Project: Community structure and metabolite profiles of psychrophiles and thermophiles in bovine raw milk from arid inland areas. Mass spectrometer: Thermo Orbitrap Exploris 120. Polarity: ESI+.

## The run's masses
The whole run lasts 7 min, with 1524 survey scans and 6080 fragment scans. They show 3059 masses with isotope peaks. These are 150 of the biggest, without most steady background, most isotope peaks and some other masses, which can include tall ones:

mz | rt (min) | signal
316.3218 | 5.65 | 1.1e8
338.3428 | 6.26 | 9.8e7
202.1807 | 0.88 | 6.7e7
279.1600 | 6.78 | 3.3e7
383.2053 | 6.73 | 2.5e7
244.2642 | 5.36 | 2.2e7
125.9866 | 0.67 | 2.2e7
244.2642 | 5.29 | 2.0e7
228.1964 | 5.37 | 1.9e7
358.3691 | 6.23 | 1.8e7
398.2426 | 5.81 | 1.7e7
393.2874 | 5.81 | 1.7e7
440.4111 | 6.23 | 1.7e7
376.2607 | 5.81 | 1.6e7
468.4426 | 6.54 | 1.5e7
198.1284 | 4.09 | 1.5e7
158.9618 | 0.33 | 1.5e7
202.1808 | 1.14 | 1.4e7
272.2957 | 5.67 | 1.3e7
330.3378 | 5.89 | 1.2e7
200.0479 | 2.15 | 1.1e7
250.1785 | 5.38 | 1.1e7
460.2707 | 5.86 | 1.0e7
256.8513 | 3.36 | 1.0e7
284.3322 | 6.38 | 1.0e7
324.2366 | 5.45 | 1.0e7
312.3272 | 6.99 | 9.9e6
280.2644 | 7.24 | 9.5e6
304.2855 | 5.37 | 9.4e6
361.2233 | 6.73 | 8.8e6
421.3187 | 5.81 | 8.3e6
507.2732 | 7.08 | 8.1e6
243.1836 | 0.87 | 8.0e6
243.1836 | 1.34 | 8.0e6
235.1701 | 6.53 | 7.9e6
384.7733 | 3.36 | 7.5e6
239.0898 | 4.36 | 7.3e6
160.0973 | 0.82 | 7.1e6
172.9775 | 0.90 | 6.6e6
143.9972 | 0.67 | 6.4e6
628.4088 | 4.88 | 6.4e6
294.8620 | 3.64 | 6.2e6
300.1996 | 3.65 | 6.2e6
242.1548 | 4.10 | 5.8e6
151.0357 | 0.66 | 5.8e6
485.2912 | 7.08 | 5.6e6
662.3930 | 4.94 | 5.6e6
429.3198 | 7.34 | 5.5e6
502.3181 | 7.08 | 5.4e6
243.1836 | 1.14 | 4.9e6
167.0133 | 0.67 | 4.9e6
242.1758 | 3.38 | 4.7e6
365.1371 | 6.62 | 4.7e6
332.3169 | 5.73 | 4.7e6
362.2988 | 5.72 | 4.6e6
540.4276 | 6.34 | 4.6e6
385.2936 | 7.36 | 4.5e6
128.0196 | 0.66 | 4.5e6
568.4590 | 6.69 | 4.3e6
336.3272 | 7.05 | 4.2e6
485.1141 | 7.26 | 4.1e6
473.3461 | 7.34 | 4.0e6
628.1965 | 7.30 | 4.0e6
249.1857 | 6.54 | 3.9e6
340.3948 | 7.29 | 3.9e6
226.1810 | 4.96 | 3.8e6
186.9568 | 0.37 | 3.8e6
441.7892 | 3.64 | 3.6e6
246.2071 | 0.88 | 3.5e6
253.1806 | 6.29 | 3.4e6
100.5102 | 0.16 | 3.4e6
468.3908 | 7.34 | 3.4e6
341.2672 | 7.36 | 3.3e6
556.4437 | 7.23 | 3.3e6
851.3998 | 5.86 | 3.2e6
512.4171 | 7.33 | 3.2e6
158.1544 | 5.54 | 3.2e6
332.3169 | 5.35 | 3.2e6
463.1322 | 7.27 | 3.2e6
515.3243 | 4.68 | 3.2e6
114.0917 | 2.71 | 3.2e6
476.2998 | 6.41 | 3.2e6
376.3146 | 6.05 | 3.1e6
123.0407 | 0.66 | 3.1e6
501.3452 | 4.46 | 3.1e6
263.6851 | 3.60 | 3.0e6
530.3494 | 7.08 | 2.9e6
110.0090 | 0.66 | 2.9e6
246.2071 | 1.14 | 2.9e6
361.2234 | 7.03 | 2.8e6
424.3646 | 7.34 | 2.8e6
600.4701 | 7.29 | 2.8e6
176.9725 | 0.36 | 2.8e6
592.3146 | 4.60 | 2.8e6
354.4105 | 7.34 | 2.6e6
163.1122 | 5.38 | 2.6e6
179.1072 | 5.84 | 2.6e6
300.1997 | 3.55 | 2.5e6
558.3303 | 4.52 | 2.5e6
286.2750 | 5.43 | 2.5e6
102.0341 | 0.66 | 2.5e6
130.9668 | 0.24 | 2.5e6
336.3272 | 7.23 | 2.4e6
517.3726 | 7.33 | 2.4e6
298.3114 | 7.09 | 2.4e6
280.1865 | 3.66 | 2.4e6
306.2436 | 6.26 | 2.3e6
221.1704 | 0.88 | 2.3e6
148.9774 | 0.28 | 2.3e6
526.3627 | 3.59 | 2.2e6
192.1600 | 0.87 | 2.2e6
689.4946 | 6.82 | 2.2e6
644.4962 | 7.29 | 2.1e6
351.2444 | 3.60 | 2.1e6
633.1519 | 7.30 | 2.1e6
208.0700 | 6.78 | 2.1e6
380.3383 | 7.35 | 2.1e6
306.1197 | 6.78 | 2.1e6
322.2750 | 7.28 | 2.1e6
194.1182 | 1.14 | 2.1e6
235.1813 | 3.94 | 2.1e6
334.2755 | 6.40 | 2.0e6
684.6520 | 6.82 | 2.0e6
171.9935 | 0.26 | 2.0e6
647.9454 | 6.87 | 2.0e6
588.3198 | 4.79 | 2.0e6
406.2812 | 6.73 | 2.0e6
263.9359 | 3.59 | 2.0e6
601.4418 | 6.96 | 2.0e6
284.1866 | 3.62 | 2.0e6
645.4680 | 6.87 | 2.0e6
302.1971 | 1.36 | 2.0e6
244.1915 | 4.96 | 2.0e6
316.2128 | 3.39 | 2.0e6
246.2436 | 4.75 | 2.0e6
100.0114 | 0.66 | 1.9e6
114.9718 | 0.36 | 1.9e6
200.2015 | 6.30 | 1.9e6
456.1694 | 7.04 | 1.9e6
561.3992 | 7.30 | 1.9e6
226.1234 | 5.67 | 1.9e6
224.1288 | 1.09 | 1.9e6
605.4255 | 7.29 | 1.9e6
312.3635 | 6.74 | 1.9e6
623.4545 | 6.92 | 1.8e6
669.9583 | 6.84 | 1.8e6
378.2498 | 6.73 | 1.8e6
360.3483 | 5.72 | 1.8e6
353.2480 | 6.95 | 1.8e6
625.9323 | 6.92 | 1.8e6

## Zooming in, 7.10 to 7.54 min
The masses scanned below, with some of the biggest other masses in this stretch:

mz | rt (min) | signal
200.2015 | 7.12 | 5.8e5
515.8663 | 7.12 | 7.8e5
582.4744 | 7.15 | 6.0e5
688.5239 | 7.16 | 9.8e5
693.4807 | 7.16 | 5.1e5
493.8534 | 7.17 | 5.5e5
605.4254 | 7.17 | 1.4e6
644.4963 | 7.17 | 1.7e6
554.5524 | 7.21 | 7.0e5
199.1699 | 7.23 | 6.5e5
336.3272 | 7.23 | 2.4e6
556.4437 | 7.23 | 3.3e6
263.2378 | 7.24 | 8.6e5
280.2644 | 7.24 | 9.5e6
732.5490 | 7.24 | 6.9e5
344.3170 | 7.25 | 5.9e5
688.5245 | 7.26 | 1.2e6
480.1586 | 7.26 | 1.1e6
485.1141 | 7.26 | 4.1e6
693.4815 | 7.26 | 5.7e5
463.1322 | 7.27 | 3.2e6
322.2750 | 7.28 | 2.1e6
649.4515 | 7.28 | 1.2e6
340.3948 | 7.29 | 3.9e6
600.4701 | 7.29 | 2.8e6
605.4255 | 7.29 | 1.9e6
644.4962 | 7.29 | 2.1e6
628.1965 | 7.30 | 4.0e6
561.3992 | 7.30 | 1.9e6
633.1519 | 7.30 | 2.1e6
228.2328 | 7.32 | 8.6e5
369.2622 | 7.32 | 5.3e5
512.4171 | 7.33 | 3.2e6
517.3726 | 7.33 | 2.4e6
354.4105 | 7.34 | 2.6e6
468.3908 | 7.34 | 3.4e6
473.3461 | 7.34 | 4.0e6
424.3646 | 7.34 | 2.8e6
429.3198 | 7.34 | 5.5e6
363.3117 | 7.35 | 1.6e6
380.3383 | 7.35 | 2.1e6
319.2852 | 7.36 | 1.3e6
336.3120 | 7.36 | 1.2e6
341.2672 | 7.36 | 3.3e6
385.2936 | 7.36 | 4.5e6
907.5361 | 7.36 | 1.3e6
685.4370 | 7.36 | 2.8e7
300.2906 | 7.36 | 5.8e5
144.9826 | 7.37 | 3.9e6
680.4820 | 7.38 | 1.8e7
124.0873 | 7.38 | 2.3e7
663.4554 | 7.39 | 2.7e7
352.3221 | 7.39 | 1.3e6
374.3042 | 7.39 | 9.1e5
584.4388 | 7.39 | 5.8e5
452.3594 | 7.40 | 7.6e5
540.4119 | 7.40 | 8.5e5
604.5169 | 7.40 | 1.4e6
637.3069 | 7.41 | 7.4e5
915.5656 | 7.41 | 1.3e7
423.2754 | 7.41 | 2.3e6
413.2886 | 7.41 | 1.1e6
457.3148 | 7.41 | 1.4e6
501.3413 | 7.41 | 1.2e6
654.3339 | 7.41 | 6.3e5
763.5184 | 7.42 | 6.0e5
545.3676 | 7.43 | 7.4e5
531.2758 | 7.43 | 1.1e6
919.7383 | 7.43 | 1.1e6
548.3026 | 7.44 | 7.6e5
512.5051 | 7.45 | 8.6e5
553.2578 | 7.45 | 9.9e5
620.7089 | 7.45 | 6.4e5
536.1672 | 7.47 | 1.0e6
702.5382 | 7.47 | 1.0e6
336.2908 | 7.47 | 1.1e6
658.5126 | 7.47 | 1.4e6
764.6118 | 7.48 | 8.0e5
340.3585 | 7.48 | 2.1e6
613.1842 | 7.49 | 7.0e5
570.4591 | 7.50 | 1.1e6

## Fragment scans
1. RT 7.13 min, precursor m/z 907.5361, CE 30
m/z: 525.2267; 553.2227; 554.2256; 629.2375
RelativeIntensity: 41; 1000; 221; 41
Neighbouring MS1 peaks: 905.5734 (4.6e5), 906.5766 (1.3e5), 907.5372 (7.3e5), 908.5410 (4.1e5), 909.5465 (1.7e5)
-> Ion formula probably C55H72N4NaO6+. Estimated probability 0.51.
Ranked candidates for C55H72N4O6 [M+Na]+: Pheophytin-b, C=Cc1c(C)c2cc3nc(c4c5[nH]c(cc6nc(cc1[nH]2)C(C=O)=C6CC)c(C)c5C(=O)C4C(=O)OC)C(CCC(=O)OCC=C(C)CCCC(C)CCCC(C)CCCC(C)C)C3C (0.13); other (0.87)
Peak formulas, by exact mass: m/z 553.2227 C33H30N4NaO3+; m/z 629.2375 C35H34N4NaO6+

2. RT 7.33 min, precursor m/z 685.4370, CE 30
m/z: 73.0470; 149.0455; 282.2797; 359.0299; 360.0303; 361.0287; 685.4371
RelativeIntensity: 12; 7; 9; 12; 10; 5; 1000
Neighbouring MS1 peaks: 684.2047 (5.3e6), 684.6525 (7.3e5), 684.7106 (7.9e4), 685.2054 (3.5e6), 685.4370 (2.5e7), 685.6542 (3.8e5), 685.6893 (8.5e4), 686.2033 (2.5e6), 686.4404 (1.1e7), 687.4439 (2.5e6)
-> Likely siloxane background ion. This scan alone may not settle the call. Estimated probability 0.93.

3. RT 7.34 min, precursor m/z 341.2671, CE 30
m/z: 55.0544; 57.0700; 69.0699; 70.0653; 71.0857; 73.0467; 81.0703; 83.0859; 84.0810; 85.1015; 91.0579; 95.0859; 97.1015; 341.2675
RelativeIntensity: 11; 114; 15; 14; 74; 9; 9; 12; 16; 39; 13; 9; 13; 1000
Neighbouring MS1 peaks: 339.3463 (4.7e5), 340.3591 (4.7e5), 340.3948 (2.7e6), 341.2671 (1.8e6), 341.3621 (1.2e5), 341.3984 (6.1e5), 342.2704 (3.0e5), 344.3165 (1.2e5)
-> Small ions: 97.1015 C7H13+, 95.0859 C7H11+, 85.1015 C6H13+, 84.0810 C5H10N+, 83.0859 C6H11+, 81.0703 C6H9+, 71.0857 C5H11+, 70.0653 C4H8N+, 69.0699 C5H9+, 57.0700 C4H9+, 55.0544 C4H7+.

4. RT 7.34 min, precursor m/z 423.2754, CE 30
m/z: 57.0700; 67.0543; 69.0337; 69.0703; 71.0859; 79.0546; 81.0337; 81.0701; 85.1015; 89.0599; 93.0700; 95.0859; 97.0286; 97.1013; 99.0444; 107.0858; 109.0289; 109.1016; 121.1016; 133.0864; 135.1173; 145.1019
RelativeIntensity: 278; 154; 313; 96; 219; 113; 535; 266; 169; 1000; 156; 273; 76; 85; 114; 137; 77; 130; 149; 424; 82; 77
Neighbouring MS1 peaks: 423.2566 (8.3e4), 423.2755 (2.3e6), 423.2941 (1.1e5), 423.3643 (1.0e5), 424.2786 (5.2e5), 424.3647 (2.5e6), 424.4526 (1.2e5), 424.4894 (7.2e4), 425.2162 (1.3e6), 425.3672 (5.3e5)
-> The ion is C24H39O6+. Estimated probability 0.94.
Peak formulas, by exact mass: m/z 57.0700 C4H9+; m/z 67.0543 C5H7+; m/z 69.0337 C4H5O+; m/z 69.0703 C5H9+; m/z 71.0859 C5H11+; m/z 79.0546 C6H7+; m/z 81.0337 C5H5O+; m/z 81.0701 C6H9+; m/z 85.1015 C6H13+; m/z 93.0700 C7H9+; m/z 95.0859 C7H11+; m/z 97.0286 C5H5O2+; m/z 97.1013 C7H13+; m/z 99.0444 C5H7O2+; m/z 107.0858 C8H11+; m/z 109.0289 C6H5O2+; m/z 109.1016 C8H13+; m/z 121.1016 C9H13+; m/z 135.1173 C10H15+; m/z 145.1019 C11H13+

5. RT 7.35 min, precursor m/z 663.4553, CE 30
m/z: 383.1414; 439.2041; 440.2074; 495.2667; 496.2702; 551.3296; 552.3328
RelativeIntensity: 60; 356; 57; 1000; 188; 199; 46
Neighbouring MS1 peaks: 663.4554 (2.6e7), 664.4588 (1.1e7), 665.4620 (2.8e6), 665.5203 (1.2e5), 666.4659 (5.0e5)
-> [M+H]+ of C42H63O4P, probably Tris(2,4-di-tert-butylphenyl)phosphate, CC(C)(C)c1ccc(OP(=O)(Oc2ccc(C(C)(C)C)cc2C(C)(C)C)Oc2ccc(C(C)(C)C)cc2C(C)(C)C)c(C(C)(C)C)c1. Estimated probability 0.83.
Ranked candidates for C42H63O4P [M+H]+: Tris(2,4-di-tert-butylphenyl)phosphate, CC(C)(C)c1ccc(OP(=O)(Oc2ccc(C(C)(C)C)cc2C(C)(C)C)Oc2ccc(C(C)(C)C)cc2C(C)(C)C)c(C(C)(C)C)c1 (0.83); other (0.17)
Peak formulas, by exact mass: m/z 383.1414 C22H24O4P+; m/z 439.2041 C26H32O4P+; m/z 495.2667 C30H40O4P+ (C12H24 lost); m/z 551.3296 C34H48O4P+ (C8H16 lost)

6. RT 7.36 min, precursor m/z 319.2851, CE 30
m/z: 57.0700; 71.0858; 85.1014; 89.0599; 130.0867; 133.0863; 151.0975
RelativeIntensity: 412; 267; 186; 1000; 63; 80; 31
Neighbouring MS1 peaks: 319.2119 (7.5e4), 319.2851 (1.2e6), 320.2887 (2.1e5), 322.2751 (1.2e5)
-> [M+H]+ of Triethylene Glycol Monododecyl Ether (C18H38O4); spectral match. CCCCCCCCCCCCOCCOCCOCCO Chain, branch and double-bond positions are not determined.
Peak formulas, by exact mass: m/z 57.0700 C4H9+; m/z 71.0858 C5H11+; m/z 85.1014 C6H13+; m/z 151.0975 C6H15O4+ (C12H24 lost)

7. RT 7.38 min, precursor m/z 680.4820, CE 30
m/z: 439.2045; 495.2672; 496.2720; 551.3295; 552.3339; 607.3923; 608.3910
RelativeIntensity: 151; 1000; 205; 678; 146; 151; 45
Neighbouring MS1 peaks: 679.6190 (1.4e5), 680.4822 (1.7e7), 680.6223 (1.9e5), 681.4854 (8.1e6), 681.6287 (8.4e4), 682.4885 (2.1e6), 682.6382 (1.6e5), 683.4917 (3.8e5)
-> [M+NH4]+ of C42H63O4P; a weak lead is Tris(2,4-di-tert-butylphenyl)phosphate, CC(C)(C)c1ccc(OP(=O)(Oc2ccc(C(C)(C)C)cc2C(C)(C)C)Oc2ccc(C(C)(C)C)cc2C(C)(C)C)c(C(C)(C)C)c1 or something close to it. Estimated probability 0.65.
Ranked candidates for C42H63O4P [M+NH4]+: Tris(2,4-di-tert-butylphenyl)phosphate, CC(C)(C)c1ccc(OP(=O)(Oc2ccc(C(C)(C)C)cc2C(C)(C)C)Oc2ccc(C(C)(C)C)cc2C(C)(C)C)c(C(C)(C)C)c1 (0.43); tris(3,5-ditert-butylphenyl) phosphate, CC(C)(C)c1cc(OP(=O)(Oc2cc(C(C)(C)C)cc(C(C)(C)C)c2)Oc2cc(C(C)(C)C)cc(C(C)(C)C)c2)cc(C(C)(C)C)c1 (0.05); other (0.52)
Peak formulas, by exact mass: m/z 439.2045 C26H32O4P+; m/z 495.2672 C30H40O4P+ (C12H27N lost); m/z 551.3295 C34H48O4P+ (C8H19N lost); m/z 607.3923 C38H56O4P+ (C4H11N lost)

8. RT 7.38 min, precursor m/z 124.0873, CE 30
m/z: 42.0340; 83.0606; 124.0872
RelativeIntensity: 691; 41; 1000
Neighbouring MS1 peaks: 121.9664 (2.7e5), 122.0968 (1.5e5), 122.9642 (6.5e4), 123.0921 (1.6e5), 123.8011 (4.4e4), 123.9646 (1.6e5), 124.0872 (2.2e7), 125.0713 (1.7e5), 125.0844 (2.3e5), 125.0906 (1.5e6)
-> C6H10N3+; most likely C6H9N3 as [M+H]+. No structure assigned. Estimated probability 0.92.
Ranked candidates for C6H9N3 [M+H]+: 2,4,6-trimethyl-1,3,5-triazine, Cc1nc(C)nc(C)n1 (0.43); 3,3'-Iminobispropanenitrile, N#CCCNCCC#N (0.10); 2,5-dimethylpyrimidin-4-amine, Cc1ncc(C)c(N)n1 (0.03); other (0.44)
Peak formulas, by exact mass: m/z 42.0340 C2H4N+ (C4H6N2 lost); m/z 83.0606 C4H7N2+ (C2H3N lost); m/z 124.0872 C6H10N3+ (precursor)

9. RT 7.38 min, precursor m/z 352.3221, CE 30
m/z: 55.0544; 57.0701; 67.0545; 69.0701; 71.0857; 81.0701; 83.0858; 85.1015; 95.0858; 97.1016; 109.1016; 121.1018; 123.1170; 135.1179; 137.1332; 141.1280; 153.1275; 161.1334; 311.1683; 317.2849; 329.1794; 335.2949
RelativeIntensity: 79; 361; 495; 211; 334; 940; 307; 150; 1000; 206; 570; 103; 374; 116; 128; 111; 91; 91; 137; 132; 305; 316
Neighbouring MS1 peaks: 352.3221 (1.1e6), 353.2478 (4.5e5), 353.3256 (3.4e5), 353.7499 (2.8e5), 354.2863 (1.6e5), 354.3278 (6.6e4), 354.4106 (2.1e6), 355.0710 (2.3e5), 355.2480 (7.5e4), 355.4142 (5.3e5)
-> Tentatively the lipid FA 22:3 (C22H38O2, [M+NH4]+). Estimated probability 0.58.
Peak formulas, by exact mass: m/z 55.0544 C4H7+; m/z 57.0701 C4H9+; m/z 67.0545 C5H7+; m/z 69.0701 C5H9+; m/z 71.0857 C5H11+; m/z 81.0701 C6H9+; m/z 83.0858 C6H11+; m/z 85.1015 C6H13+; m/z 95.0858 C7H11+; m/z 97.1016 C7H13+; m/z 109.1016 C8H13+; m/z 121.1018 C9H13+; m/z 123.1170 C9H15+; m/z 135.1179 C10H15+; m/z 137.1332 C10H17+; m/z 141.1280 C9H17O+; m/z 153.1275 C10H17O+ (C12H25NO lost); m/z 161.1334 C12H17+; m/z 317.2849 C22H37O+ (H2O + NH3 lost); m/z 335.2949 C22H39O2+ (NH3 lost)

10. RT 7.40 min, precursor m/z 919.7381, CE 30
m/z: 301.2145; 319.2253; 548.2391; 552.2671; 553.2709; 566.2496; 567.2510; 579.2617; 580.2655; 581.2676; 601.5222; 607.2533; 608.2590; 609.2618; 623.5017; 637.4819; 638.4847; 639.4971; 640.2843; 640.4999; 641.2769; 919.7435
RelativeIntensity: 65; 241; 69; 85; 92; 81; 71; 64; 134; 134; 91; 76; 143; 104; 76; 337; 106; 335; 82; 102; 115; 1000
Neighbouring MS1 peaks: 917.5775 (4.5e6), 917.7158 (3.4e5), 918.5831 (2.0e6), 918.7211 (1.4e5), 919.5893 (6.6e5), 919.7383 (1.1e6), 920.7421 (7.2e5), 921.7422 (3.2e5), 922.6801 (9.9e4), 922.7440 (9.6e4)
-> Ion formula probably C57H100NaO7+. This scan alone may not settle the call.

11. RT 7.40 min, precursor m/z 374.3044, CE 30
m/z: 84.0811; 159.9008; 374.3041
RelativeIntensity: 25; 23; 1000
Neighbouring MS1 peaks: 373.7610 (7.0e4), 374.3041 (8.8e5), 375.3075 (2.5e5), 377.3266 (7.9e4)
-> The ion is C22H41NNaO2+. This ion alone may not settle the call. Estimated probability 0.98.
Peak formulas, by exact mass: m/z 84.0811 C5H10N+; m/z 374.3041 C22H41NNaO2+ (precursor)

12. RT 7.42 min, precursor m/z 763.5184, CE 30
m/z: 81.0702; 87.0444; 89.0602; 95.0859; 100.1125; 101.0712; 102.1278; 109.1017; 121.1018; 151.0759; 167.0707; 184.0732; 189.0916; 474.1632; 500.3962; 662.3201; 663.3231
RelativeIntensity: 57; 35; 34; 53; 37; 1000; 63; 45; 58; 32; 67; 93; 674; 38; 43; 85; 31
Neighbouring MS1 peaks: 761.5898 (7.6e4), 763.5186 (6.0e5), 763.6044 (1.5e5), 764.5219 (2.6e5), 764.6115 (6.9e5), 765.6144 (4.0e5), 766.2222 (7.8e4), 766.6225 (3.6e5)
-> Small ions: 167.0707 C9H11O3+, 121.1018 C9H13+, 102.1278 C6H16N+, 101.0712 C4H9N2O+, 95.0859 C7H11+, 81.0702 C6H9+.

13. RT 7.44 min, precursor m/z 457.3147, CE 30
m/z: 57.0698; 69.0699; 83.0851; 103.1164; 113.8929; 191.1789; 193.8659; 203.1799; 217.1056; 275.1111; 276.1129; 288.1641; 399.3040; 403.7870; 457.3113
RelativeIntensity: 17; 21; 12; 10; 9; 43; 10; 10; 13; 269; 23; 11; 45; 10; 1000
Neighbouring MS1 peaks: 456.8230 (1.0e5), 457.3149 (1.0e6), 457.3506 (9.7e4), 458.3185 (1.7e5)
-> Small ions: 69.0699 C5H9+, 57.0698 C4H9+.

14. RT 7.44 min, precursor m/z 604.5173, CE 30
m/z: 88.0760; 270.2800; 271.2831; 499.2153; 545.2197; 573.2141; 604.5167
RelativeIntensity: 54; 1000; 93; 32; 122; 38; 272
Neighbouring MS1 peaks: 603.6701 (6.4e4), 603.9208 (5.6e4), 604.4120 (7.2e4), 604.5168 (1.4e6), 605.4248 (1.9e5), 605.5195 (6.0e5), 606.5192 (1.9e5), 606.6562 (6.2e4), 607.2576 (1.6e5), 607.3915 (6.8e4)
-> Small ions: 88.0760 C4H10NO+. Tentative formulas, best first: C34H70NO7+ 0.63.

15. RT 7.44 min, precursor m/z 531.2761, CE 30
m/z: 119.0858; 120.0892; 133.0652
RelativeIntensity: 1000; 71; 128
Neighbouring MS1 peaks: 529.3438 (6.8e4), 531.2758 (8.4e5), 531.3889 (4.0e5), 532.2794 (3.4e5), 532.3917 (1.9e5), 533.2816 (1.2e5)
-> Tentative formulas, best first: C33H39O6+ 0.78. Top candidate: [M+H]+ of C33H38O6. Under C33H39O6+: peaks explained: 133.0652 C9H9O+, 119.0858 C9H11+.

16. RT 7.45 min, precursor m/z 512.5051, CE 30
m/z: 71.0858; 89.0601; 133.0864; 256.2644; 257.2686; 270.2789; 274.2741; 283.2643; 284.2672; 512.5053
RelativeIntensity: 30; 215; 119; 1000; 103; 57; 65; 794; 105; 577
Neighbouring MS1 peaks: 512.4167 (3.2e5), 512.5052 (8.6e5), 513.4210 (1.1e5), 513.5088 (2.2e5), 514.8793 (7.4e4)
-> The ion is C32H66NO3+. This scan alone may not settle the call. Estimated probability 0.97.
Peak formulas, by exact mass: m/z 256.2644 C16H34NO+; m/z 274.2741 C16H36NO2+; m/z 283.2643 C18H35O2+; m/z 512.5053 C32H66NO3+ (precursor)

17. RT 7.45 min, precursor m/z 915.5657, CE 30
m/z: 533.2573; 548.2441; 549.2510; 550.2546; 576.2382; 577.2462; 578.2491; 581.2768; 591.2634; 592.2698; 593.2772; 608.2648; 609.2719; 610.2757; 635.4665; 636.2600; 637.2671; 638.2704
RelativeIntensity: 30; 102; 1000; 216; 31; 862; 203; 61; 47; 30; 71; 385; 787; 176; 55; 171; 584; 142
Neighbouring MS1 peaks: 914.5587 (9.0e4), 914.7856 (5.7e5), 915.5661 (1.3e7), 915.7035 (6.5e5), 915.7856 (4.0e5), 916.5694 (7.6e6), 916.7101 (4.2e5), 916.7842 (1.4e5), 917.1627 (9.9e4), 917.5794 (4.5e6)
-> Ion formula probably C56H75N4O7+. Estimated probability 0.52.
Peak formulas, by exact mass: m/z 548.2441 C35H34NO5+; m/z 549.2510 C33H33N4O4+; m/z 577.2462 C34H33N4O5+; m/z 581.2768 C34H37N4O5+; m/z 593.2772 C35H37N4O5+; m/z 609.2719 C35H37N4O6+; m/z 635.4665 C36H63N2O7+; m/z 636.2600 C36H36N4O7+•; m/z 637.2671 C36H37N4O7+

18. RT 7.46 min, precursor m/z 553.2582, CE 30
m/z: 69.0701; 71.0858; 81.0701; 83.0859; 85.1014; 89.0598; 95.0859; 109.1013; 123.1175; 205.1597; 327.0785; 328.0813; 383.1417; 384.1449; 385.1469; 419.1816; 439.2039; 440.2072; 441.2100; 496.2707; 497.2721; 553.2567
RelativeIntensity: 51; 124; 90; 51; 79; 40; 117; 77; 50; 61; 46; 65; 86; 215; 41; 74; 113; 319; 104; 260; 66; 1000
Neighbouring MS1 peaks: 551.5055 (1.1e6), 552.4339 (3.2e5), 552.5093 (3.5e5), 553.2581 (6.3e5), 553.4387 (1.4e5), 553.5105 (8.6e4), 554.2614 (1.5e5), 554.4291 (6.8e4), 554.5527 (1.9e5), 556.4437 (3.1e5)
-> Small ions: 123.1175 C9H15+, 109.1013 C8H13+, 95.0859 C7H11+, 89.0598 C4H9O2+, 85.1014 C6H13+, 83.0859 C6H11+, 81.0701 C6H9+, 71.0858 C5H11+, 69.0701 C5H9+.

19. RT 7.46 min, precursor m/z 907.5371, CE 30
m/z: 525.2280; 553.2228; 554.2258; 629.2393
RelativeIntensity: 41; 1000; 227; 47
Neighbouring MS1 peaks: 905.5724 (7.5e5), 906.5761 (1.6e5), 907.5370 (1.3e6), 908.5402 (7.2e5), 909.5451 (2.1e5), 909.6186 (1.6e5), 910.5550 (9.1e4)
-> Ion formula probably C55H72N4NaO6+. Estimated probability 0.51.
Ranked candidates for C55H72N4O6 [M+Na]+: Pheophytin-b, C=Cc1c(C)c2cc3nc(c4c5[nH]c(cc6nc(cc1[nH]2)C(C=O)=C6CC)c(C)c5C(=O)C4C(=O)OC)C(CCC(=O)OCC=C(C)CCCC(C)CCCC(C)CCCC(C)C)C3C (0.13); other (0.87)
Peak formulas, by exact mass: m/z 553.2228 C33H30N4NaO3+; m/z 629.2393 C35H34N4NaO6+

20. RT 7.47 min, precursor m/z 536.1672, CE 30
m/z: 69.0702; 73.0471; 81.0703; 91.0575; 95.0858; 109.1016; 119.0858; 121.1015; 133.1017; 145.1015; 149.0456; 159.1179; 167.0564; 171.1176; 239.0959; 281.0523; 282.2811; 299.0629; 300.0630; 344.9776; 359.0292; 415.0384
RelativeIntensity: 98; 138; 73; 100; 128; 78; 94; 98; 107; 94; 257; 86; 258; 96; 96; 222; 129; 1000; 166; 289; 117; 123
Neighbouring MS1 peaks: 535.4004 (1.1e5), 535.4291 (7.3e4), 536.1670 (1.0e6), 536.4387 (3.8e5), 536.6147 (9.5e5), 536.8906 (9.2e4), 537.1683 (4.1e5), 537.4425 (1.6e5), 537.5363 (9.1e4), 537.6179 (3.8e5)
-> Small ions: 171.1176 C13H15+, 145.1015 C11H13+, 133.1017 C10H13+, 121.1015 C9H13+, 119.0858 C9H11+, 109.1016 C8H13+, 95.0858 C7H11+, 81.0703 C6H9+, 69.0702 C5H9+. The spectrum may be mixed.

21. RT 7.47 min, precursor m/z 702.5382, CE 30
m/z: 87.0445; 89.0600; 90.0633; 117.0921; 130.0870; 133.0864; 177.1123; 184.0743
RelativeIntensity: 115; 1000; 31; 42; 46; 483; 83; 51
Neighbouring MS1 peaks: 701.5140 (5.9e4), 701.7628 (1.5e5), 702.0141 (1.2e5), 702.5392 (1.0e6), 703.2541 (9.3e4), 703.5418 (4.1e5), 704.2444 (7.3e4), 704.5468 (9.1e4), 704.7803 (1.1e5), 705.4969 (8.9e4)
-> Ion formula probably C35H76NO12+. Estimated probability 0.58.
Ranked candidates for C35H72O12 [M+NH4]+: CCCCCCCCCCCCCOCCOCCOCCOCCOCCOCCOCCOCCOCCOCCOCCO (0.41); other (0.59)
Peak formulas, by exact mass: m/z 87.0445 C4H7O2+; m/z 89.0600 C4H9O2+; m/z 117.0921 C6H13O2+; m/z 133.0864 C6H13O3+; m/z 177.1123 C8H17O4+

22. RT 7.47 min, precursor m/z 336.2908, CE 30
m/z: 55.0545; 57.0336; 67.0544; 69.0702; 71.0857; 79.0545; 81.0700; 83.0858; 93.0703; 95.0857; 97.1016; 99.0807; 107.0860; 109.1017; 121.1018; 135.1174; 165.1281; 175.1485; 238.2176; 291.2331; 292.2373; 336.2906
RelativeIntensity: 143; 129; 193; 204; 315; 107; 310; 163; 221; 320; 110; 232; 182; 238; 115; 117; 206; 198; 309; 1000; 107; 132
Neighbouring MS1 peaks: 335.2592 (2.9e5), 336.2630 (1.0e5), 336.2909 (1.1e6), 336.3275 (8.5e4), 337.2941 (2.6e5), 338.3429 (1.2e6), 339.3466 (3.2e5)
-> C21H38NO2+; most likely C21H37NO2 as [M+H]+. No structure assigned. Estimated probability 0.71.
Peak formulas, by exact mass: m/z 55.0545 C4H7+; m/z 57.0336 C3H5O+; m/z 67.0544 C5H7+; m/z 69.0702 C5H9+; m/z 71.0857 C5H11+; m/z 79.0545 C6H7+; m/z 81.0700 C6H9+; m/z 83.0858 C6H11+; m/z 93.0703 C7H9+; m/z 95.0857 C7H11+; m/z 97.1016 C7H13+; m/z 99.0807 C6H11O+; m/z 107.0860 C8H11+; m/z 109.1017 C8H13+; m/z 121.1018 C9H13+; m/z 135.1174 C10H15+; m/z 165.1281 C11H17O+ (C10H21NO lost); m/z 175.1485 C13H19+ (C8H19NO2 lost); m/z 238.2176 C15H28NO+ (C6H10O lost); m/z 291.2331 C19H31O2+ (C2H7N lost); m/z 336.2906 C21H38NO2+ (precursor)

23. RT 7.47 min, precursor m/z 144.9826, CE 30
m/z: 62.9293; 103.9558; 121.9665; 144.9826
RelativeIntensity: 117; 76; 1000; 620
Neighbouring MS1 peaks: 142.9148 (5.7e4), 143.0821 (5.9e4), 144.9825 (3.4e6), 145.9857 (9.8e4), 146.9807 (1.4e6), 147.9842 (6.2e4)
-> Likely inorganic or metal-containing ion. Estimated probability 0.80.

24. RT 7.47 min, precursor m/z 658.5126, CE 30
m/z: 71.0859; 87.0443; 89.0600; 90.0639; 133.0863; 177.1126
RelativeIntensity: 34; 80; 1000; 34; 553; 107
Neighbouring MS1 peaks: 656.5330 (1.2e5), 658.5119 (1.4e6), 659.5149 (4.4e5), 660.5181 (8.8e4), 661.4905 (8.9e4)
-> C33H72NO11+; most likely C33H68O11 as [M+NH4]+. No structure assigned. Estimated probability 0.77. Likely class: Organooxygen compounds.
Ranked candidates for C33H68O11 [M+NH4]+: C13-Alcohol-10-ethoxylate, CCCCCCCCCCCCCOCCOCCOCCOCCOCCOCCOCCOCCOCCOCCO (0.23); CCCCCCCCCCCC(C)OCCOCCOCCOCCOCCOCCOCCOCCOCCOCCO (0.20); CC(C)CCCCCCCCCCOCCOCCOCCOCCOCCOCCOCCOCCOCCOCCO (0.05); other (0.52)
Peak formulas, by exact mass: m/z 87.0443 C4H7O2+; m/z 89.0600 C4H9O2+; m/z 133.0863 C6H13O3+; m/z 177.1126 C8H17O4+

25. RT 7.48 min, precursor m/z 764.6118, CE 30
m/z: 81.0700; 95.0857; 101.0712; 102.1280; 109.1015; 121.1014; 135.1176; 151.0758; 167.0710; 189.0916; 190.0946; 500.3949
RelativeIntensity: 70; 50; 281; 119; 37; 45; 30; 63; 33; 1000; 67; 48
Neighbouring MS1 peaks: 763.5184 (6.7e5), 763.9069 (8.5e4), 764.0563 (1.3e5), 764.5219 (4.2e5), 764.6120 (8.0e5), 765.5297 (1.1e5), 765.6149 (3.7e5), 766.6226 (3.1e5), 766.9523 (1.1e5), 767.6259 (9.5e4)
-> Small ions: 151.0758 C9H11O2+, 102.1280 C6H16N+, 101.0712 C4H9N2O+, 95.0857 C7H11+, 81.0700 C6H9+.

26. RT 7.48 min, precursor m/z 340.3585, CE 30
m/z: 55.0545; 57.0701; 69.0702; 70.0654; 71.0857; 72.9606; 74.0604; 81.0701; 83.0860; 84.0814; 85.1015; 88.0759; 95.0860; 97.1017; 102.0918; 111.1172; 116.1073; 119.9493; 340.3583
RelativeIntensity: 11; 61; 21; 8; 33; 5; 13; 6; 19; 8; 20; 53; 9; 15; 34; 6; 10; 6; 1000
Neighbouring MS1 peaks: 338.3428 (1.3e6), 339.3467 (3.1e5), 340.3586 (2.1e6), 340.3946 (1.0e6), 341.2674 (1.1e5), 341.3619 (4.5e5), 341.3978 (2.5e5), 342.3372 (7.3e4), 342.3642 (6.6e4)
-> [M+H]+ of C22H45NO; a weak lead is Docosanamide, CCCCCCCCCCCCCCCCCCCCCC(N)=O or something close to it. Estimated probability 0.64. Likely class: Fatty Acyls.
Peak formulas, by exact mass: m/z 55.0545 C4H7+; m/z 57.0701 C4H9+; m/z 69.0702 C5H9+; m/z 70.0654 C4H8N+; m/z 71.0857 C5H11+; m/z 74.0604 C3H8NO+; m/z 81.0701 C6H9+; m/z 83.0860 C6H11+; m/z 84.0814 C5H10N+; m/z 85.1015 C6H13+; m/z 88.0759 C4H10NO+; m/z 95.0860 C7H11+; m/z 97.1017 C7H13+; m/z 102.0918 C5H12NO+; m/z 111.1172 C8H15+; m/z 116.1073 C6H14NO+; m/z 340.3583 C22H46NO+ (precursor)

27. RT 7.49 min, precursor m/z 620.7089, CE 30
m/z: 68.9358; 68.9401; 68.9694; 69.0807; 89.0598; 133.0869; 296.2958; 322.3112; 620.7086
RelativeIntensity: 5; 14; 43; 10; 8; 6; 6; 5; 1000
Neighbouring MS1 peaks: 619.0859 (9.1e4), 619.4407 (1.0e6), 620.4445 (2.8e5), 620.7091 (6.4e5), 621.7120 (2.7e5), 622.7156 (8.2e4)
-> Likely inorganic or metal-containing ion. Estimated probability 0.80.

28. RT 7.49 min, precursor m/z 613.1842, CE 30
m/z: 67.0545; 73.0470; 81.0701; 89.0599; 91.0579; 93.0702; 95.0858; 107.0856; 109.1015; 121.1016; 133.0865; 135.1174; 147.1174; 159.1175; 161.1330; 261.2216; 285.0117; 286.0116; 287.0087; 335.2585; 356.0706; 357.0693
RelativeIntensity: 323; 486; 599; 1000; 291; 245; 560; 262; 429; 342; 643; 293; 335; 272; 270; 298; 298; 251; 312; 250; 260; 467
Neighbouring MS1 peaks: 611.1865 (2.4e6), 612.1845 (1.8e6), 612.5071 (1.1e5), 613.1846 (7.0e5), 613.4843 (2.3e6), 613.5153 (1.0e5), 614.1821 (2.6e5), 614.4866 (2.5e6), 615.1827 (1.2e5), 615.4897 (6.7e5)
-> Small ions: 161.1330 C12H17+, 159.1175 C12H15+, 147.1174 C11H15+, 135.1174 C10H15+, 133.0865 C6H13O3+, 121.1016 C9H13+, 109.1015 C8H13+, 107.0856 C8H11+, 95.0858 C7H11+, 93.0702 C7H9+, 89.0599 C4H9O2+, 81.0701 C6H9+, 67.0545 C5H7+. The spectrum may be mixed.

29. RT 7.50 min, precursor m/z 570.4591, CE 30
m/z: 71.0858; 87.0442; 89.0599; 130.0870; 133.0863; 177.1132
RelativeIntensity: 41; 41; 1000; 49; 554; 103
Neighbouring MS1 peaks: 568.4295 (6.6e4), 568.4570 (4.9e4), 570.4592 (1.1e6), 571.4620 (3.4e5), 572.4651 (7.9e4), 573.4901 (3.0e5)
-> C29H64NO9+; most likely C29H60O9 as [M+NH4]+. No structure assigned. Estimated probability 0.94. Likely class: Organooxygen compounds.
Ranked candidates for C29H60O9 [M+NH4]+: CCCCCCCCCCCC(C)OCCOCCOCCOCCOCCOCCOCCOCCO (0.26); CCCCCCCCCCCCCOCCOCCOCCOCCOCCOCCOCCOCCO (0.14); CCCCCCCCCCC(CC)OCCOCCOCCOCCOCCOCCOCCOCCO (in silico) (0.04); CCCCCCC(CCCCCC)OCCOCCOCCOCCOCCOCCOCCOCCO (in silico) (0.03); other (0.53)
Peak formulas, by exact mass: m/z 71.0858 C5H11+; m/z 87.0442 C4H7O2+; m/z 89.0599 C4H9O2+; m/z 133.0863 C6H13O3+; m/z 177.1132 C8H17O4+

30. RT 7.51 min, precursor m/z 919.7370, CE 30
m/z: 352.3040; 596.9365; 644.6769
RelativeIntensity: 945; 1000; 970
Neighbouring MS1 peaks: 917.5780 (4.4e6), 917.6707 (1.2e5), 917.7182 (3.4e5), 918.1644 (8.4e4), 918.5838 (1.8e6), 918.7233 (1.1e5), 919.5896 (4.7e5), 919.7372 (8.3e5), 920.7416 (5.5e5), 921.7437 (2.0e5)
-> Ion formula probably C57H100NaO7+. This scan alone may not settle the call. Much of the strong signal is not assigned to this ion.

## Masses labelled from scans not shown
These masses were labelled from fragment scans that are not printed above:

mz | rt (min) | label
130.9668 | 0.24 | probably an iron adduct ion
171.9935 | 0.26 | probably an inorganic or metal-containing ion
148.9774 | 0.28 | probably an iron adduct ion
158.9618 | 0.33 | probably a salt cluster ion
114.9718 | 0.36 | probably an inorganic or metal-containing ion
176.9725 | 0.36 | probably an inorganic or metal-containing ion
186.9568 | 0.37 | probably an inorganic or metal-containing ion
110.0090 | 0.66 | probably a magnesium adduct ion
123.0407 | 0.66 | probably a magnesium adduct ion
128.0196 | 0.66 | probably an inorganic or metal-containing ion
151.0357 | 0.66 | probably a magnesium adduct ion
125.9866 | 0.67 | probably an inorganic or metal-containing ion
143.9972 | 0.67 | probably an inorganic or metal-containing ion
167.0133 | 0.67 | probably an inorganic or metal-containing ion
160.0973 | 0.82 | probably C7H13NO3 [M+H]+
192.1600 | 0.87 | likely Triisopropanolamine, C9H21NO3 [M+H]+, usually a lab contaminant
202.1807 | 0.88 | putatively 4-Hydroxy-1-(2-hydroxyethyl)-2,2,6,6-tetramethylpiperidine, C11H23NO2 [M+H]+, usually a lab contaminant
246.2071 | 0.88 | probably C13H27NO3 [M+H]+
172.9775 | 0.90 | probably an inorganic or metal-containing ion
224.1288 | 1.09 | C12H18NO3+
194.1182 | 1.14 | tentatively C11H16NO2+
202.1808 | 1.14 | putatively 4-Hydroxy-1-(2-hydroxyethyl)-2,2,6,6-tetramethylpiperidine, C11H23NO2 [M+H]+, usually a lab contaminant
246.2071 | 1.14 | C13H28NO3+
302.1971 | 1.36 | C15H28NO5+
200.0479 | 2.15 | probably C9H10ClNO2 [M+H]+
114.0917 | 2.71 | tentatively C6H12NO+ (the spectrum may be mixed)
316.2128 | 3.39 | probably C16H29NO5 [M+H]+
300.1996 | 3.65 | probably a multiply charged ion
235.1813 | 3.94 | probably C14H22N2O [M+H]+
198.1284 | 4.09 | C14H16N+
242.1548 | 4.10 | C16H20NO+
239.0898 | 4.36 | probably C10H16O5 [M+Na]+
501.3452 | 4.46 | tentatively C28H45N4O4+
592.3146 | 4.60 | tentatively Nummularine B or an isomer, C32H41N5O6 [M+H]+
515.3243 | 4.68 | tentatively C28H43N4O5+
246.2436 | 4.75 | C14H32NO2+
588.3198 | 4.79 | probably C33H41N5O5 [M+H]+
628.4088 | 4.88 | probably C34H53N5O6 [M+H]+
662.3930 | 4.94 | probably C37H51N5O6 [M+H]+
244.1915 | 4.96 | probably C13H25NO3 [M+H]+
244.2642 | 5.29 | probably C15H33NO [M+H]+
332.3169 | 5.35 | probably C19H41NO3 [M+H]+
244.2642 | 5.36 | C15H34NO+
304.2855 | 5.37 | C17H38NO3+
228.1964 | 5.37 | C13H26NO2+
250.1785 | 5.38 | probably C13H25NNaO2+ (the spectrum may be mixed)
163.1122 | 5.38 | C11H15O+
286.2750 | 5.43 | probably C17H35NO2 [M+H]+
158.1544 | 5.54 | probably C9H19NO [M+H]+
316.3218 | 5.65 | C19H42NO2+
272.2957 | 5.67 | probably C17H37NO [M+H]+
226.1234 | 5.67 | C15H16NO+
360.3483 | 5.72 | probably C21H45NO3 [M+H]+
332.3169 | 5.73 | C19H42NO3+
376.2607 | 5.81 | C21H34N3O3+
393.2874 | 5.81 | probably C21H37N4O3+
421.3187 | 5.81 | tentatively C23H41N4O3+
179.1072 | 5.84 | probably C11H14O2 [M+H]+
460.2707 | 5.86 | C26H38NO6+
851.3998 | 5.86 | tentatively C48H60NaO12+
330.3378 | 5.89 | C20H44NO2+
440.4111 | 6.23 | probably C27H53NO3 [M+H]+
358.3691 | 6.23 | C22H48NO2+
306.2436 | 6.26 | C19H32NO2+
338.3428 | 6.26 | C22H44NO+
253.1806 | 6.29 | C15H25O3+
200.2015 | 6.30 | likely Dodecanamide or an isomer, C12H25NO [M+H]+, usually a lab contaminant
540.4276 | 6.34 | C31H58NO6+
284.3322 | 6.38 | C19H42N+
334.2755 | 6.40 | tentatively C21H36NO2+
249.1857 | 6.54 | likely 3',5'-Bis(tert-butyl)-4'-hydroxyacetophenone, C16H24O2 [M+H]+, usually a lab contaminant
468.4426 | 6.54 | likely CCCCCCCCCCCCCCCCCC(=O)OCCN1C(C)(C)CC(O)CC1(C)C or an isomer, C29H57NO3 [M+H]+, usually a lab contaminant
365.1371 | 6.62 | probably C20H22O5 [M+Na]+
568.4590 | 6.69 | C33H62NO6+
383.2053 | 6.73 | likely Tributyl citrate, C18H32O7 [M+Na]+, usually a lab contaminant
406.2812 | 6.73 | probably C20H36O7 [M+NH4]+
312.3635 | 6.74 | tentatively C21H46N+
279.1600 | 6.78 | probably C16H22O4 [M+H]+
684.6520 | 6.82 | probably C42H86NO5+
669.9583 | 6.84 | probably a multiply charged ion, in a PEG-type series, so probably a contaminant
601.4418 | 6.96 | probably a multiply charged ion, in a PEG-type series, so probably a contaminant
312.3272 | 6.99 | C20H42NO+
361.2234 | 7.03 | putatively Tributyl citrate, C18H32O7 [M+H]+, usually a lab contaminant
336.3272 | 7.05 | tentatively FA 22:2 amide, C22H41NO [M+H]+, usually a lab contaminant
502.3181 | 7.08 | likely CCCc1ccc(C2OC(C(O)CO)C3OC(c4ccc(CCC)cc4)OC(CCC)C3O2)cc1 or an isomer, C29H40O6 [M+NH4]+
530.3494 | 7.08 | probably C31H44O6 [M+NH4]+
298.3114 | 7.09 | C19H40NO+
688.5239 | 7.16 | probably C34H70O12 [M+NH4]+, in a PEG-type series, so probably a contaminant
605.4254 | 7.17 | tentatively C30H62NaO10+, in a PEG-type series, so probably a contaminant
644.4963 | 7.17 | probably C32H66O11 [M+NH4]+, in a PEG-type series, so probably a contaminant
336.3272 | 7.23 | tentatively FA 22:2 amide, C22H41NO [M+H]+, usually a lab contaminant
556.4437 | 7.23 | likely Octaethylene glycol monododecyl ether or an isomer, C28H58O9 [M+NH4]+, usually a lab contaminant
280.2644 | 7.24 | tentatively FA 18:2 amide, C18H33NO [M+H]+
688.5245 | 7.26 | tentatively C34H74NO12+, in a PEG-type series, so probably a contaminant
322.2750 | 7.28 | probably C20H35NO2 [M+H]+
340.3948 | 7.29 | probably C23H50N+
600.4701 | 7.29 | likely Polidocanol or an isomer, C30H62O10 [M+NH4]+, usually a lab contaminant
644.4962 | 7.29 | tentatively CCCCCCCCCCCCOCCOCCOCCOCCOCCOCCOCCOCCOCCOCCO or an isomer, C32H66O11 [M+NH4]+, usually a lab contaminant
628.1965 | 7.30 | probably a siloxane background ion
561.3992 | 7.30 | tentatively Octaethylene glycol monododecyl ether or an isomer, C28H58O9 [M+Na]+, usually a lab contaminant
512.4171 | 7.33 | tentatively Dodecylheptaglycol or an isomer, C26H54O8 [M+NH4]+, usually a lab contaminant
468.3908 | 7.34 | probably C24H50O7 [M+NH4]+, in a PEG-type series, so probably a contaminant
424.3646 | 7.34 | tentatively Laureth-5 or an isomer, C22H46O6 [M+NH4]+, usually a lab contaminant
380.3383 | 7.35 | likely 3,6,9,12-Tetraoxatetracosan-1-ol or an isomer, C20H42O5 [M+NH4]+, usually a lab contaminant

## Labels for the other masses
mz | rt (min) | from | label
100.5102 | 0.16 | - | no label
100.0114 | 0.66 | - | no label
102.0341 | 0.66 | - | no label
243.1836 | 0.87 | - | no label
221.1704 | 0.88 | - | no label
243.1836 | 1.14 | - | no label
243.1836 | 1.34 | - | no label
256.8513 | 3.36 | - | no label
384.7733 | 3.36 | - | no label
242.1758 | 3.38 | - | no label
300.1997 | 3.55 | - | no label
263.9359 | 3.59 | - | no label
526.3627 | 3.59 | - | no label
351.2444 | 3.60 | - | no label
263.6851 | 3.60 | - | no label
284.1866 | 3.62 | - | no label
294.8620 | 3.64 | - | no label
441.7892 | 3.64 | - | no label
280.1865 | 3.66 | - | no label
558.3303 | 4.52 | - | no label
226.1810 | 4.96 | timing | probably [M+H-H2O]+ of the molecule that gives 244.1915 (C13H25NO3)
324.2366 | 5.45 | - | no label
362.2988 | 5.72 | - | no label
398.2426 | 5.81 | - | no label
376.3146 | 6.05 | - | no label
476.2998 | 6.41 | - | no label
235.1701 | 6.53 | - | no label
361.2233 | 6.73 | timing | probably [M+H]+ of the molecule that gives 383.2053 (likely Tributyl citrate), usually a lab contaminant
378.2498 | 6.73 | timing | probably [M+NH4]+ of the molecule that gives 383.2053 (likely Tributyl citrate), usually a lab contaminant
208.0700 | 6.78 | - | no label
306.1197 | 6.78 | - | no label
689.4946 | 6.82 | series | probably a PEG-type polymer or detergent, one of a series 44.026 Da apart in neutral mass
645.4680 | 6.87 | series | probably a PEG-type polymer or detergent, one of a series 44.026 Da apart in neutral mass
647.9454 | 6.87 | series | probably a PEG-type polymer or detergent, one of a series 44.026 Da apart in neutral mass
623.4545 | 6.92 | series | probably a PEG-type polymer or detergent, one of a series 44.026 Da apart in neutral mass
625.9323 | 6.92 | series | probably a PEG-type polymer or detergent, one of a series 44.026 Da apart in neutral mass
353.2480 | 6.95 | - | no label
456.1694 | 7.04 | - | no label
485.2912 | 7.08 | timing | probably [M+H]+ of the molecule that gives 502.3181 (C29H40O6)
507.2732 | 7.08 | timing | probably [M+Na]+ of the molecule that gives 502.3181 (C29H40O6)
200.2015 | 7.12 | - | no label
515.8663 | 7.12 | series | probably a PEG-type polymer or detergent, one of a series 44.026 Da apart in neutral mass
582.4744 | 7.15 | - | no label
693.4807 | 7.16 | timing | probably [M+Na]+ of the molecule that gives 688.5239 (C34H70O12), in a PEG-type series, so probably a contaminant
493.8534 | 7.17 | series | probably a PEG-type polymer or detergent, one of a series 44.026 Da apart in neutral mass
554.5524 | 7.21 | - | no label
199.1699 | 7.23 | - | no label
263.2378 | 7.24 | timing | probably [M+H-NH3]+ of the molecule that gives 280.2644 (tentatively FA 18:2 amide)
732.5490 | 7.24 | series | probably a PEG-type polymer or detergent, one of a series 44.026 Da apart in neutral mass
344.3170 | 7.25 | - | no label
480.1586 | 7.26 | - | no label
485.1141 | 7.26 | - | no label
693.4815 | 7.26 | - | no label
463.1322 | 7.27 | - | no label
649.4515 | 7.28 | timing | probably [M+Na]+ of the molecule that gives 644.4962 (tentatively CCCCCCCCCCCCOCCOCCOCCOCCOCCOCCOCCOCCOCCOCCO or an isomer), usually a lab contaminant
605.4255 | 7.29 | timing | probably [M+Na]+ of the molecule that gives 600.4701 (likely Polidocanol or an isomer), usually a lab contaminant
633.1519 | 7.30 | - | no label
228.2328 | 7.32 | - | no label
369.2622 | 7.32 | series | probably a PEG-type polymer or detergent, one of a series 44.026 Da apart in neutral mass
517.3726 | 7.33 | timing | probably [M+Na]+ of the molecule that gives 512.4171 (tentatively Dodecylheptaglycol or an isomer), usually a lab contaminant
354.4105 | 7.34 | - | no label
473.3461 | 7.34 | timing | probably [M+Na]+ of the molecule that gives 468.3908 (C24H50O7), in a PEG-type series, so probably a contaminant
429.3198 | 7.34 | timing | probably [M+Na]+ of the molecule that gives 424.3646 (tentatively Laureth-5 or an isomer), usually a lab contaminant
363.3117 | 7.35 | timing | probably [M+H]+ of the molecule that gives 380.3383 (likely 3,6,9,12-Tetraoxatetracosan-1-ol or an isomer), usually a lab contaminant
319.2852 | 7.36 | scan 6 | putatively Triethylene Glycol Monododecyl Ether or an isomer, C18H38O4 [M+H]+, usually a lab contaminant
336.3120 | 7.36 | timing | probably [M+NH4]+ of the molecule that gives 319.2852 (putatively Triethylene Glycol Monododecyl Ether or an isomer), usually a lab contaminant
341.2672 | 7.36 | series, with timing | probably [M+Na]+ of the molecule that gives 319.2852 (putatively Triethylene Glycol Monododecyl Ether or an isomer), usually a lab contaminant
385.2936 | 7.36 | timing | probably [M+Na]+ of the molecule that gives 380.3383 (likely 3,6,9,12-Tetraoxatetracosan-1-ol or an isomer), usually a lab contaminant
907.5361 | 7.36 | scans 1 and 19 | tentatively C55H72N4NaO6+
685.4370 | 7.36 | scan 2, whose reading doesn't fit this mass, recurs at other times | no label (perhaps background, or a peak's tail)
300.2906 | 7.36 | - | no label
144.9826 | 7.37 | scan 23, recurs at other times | probably an inorganic or metal-containing ion (perhaps background, or a peak's tail)
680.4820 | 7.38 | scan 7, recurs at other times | tentatively Tris(2,4-di-tert-butylphenyl)phosphate or an isomer, C42H63O4P [M+NH4]+, usually a lab contaminant (perhaps background, or a peak's tail)
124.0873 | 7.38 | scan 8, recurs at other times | probably C6H9N3 [M+H]+ (perhaps background, or a peak's tail)
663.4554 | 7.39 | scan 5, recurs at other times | likely Tris(2,4-di-tert-butylphenyl)phosphate, C42H63O4P [M+H]+, usually a lab contaminant (perhaps background, or a peak's tail)
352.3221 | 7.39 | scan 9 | tentatively FA 22:3, C22H38O2 [M+NH4]+
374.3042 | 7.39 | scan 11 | probably C22H41NNaO2+
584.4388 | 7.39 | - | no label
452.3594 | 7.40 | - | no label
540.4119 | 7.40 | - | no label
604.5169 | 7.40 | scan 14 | no label
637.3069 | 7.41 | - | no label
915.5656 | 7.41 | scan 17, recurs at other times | tentatively C56H75N4O7+ (perhaps background, or a peak's tail)
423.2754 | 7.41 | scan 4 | C24H39O6+
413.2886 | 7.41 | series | probably a PEG-type polymer or detergent, one of a series 44.026 Da apart in neutral mass
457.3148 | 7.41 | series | probably a PEG-type polymer or detergent, one of a series 44.026 Da apart in neutral mass
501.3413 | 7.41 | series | probably a PEG-type polymer or detergent, one of a series 44.026 Da apart in neutral mass
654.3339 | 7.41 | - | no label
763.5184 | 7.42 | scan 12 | no label
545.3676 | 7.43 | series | probably a PEG-type polymer or detergent, one of a series 44.026 Da apart in neutral mass
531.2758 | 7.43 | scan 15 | no label
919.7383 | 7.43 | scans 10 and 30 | tentatively C57H100NaO7+
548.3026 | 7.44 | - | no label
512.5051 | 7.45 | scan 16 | probably C32H66NO3+
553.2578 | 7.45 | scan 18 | no label
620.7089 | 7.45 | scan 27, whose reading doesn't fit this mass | no label
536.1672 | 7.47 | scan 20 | no label
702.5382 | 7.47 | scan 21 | tentatively C35H76NO12+
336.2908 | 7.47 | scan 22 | probably C21H37NO2 [M+H]+
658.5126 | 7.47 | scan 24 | probably C33H68O11 [M+NH4]+
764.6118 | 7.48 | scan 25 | no label
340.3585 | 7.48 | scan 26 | tentatively Docosanamide or an isomer, C22H45NO [M+H]+, usually a lab contaminant
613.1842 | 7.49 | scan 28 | no label
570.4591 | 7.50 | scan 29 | probably C29H60O9 [M+NH4]+

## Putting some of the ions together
- At 4.96 min, 2 masses probably come from one molecule, C13H25NO3: 244.1915 [M+H]+ and 226.1810 [M+H-H2O]+.
- At 6.73 min, 3 masses probably come from one molecule, likely Tributyl citrate (C18H32O7), usually a lab contaminant: 383.2053 [M+Na]+, 361.2233 [M+H]+ and 378.2498 [M+NH4]+.
- At 7.08 min, 3 masses probably come from one molecule, likely CCCc1ccc(C2OC(C(O)CO)C3OC(c4ccc(CCC)cc4)OC(CCC)C3O2)cc1 or an isomer (C29H40O6): 502.3181 [M+NH4]+, 485.2912 [M+H]+ and 507.2732 [M+Na]+.
- At 7.16 min, 2 masses probably come from one molecule, C34H70O12, in a PEG-type series, so probably a contaminant: 688.5239 [M+NH4]+ and 693.4807 [M+Na]+.
- At 7.24 min, 2 masses probably come from one molecule, tentatively FA 18:2 amide (C18H33NO): 280.2644 [M+H]+ and 263.2378 [M+H-NH3]+.
- At 7.29 min, 2 masses probably come from one molecule, likely Polidocanol or an isomer (C30H62O10), usually a lab contaminant: 600.4701 [M+NH4]+ and 605.4255 [M+Na]+.
- At 7.29 min, 2 masses probably come from one molecule, tentatively CCCCCCCCCCCCOCCOCCOCCOCCOCCOCCOCCOCCOCCOCCO or an isomer (C32H66O11), usually a lab contaminant: 644.4962 [M+NH4]+ and 649.4515 [M+Na]+.
- At 7.33 min, 2 masses probably come from one molecule, tentatively Dodecylheptaglycol or an isomer (C26H54O8), usually a lab contaminant: 512.4171 [M+NH4]+ and 517.3726 [M+Na]+.
- At 7.34 min, 2 masses probably come from one molecule, C24H50O7, in a PEG-type series, so probably a contaminant: 468.3908 [M+NH4]+ and 473.3461 [M+Na]+.
- At 7.34 min, 2 masses probably come from one molecule, tentatively Laureth-5 or an isomer (C22H46O6), usually a lab contaminant: 424.3646 [M+NH4]+ and 429.3198 [M+Na]+.
- At 7.35 min, 3 masses probably come from one molecule, likely 3,6,9,12-Tetraoxatetracosan-1-ol or an isomer (C20H42O5), usually a lab contaminant: 380.3383 [M+NH4]+, 363.3117 [M+H]+ and 385.2936 [M+Na]+.
- At 7.36 min, 3 masses probably come from one molecule, putatively Triethylene Glycol Monododecyl Ether or an isomer (C18H38O4), usually a lab contaminant: 319.2852 [M+H]+, 341.2672 [M+Na]+ and 336.3120 [M+NH4]+.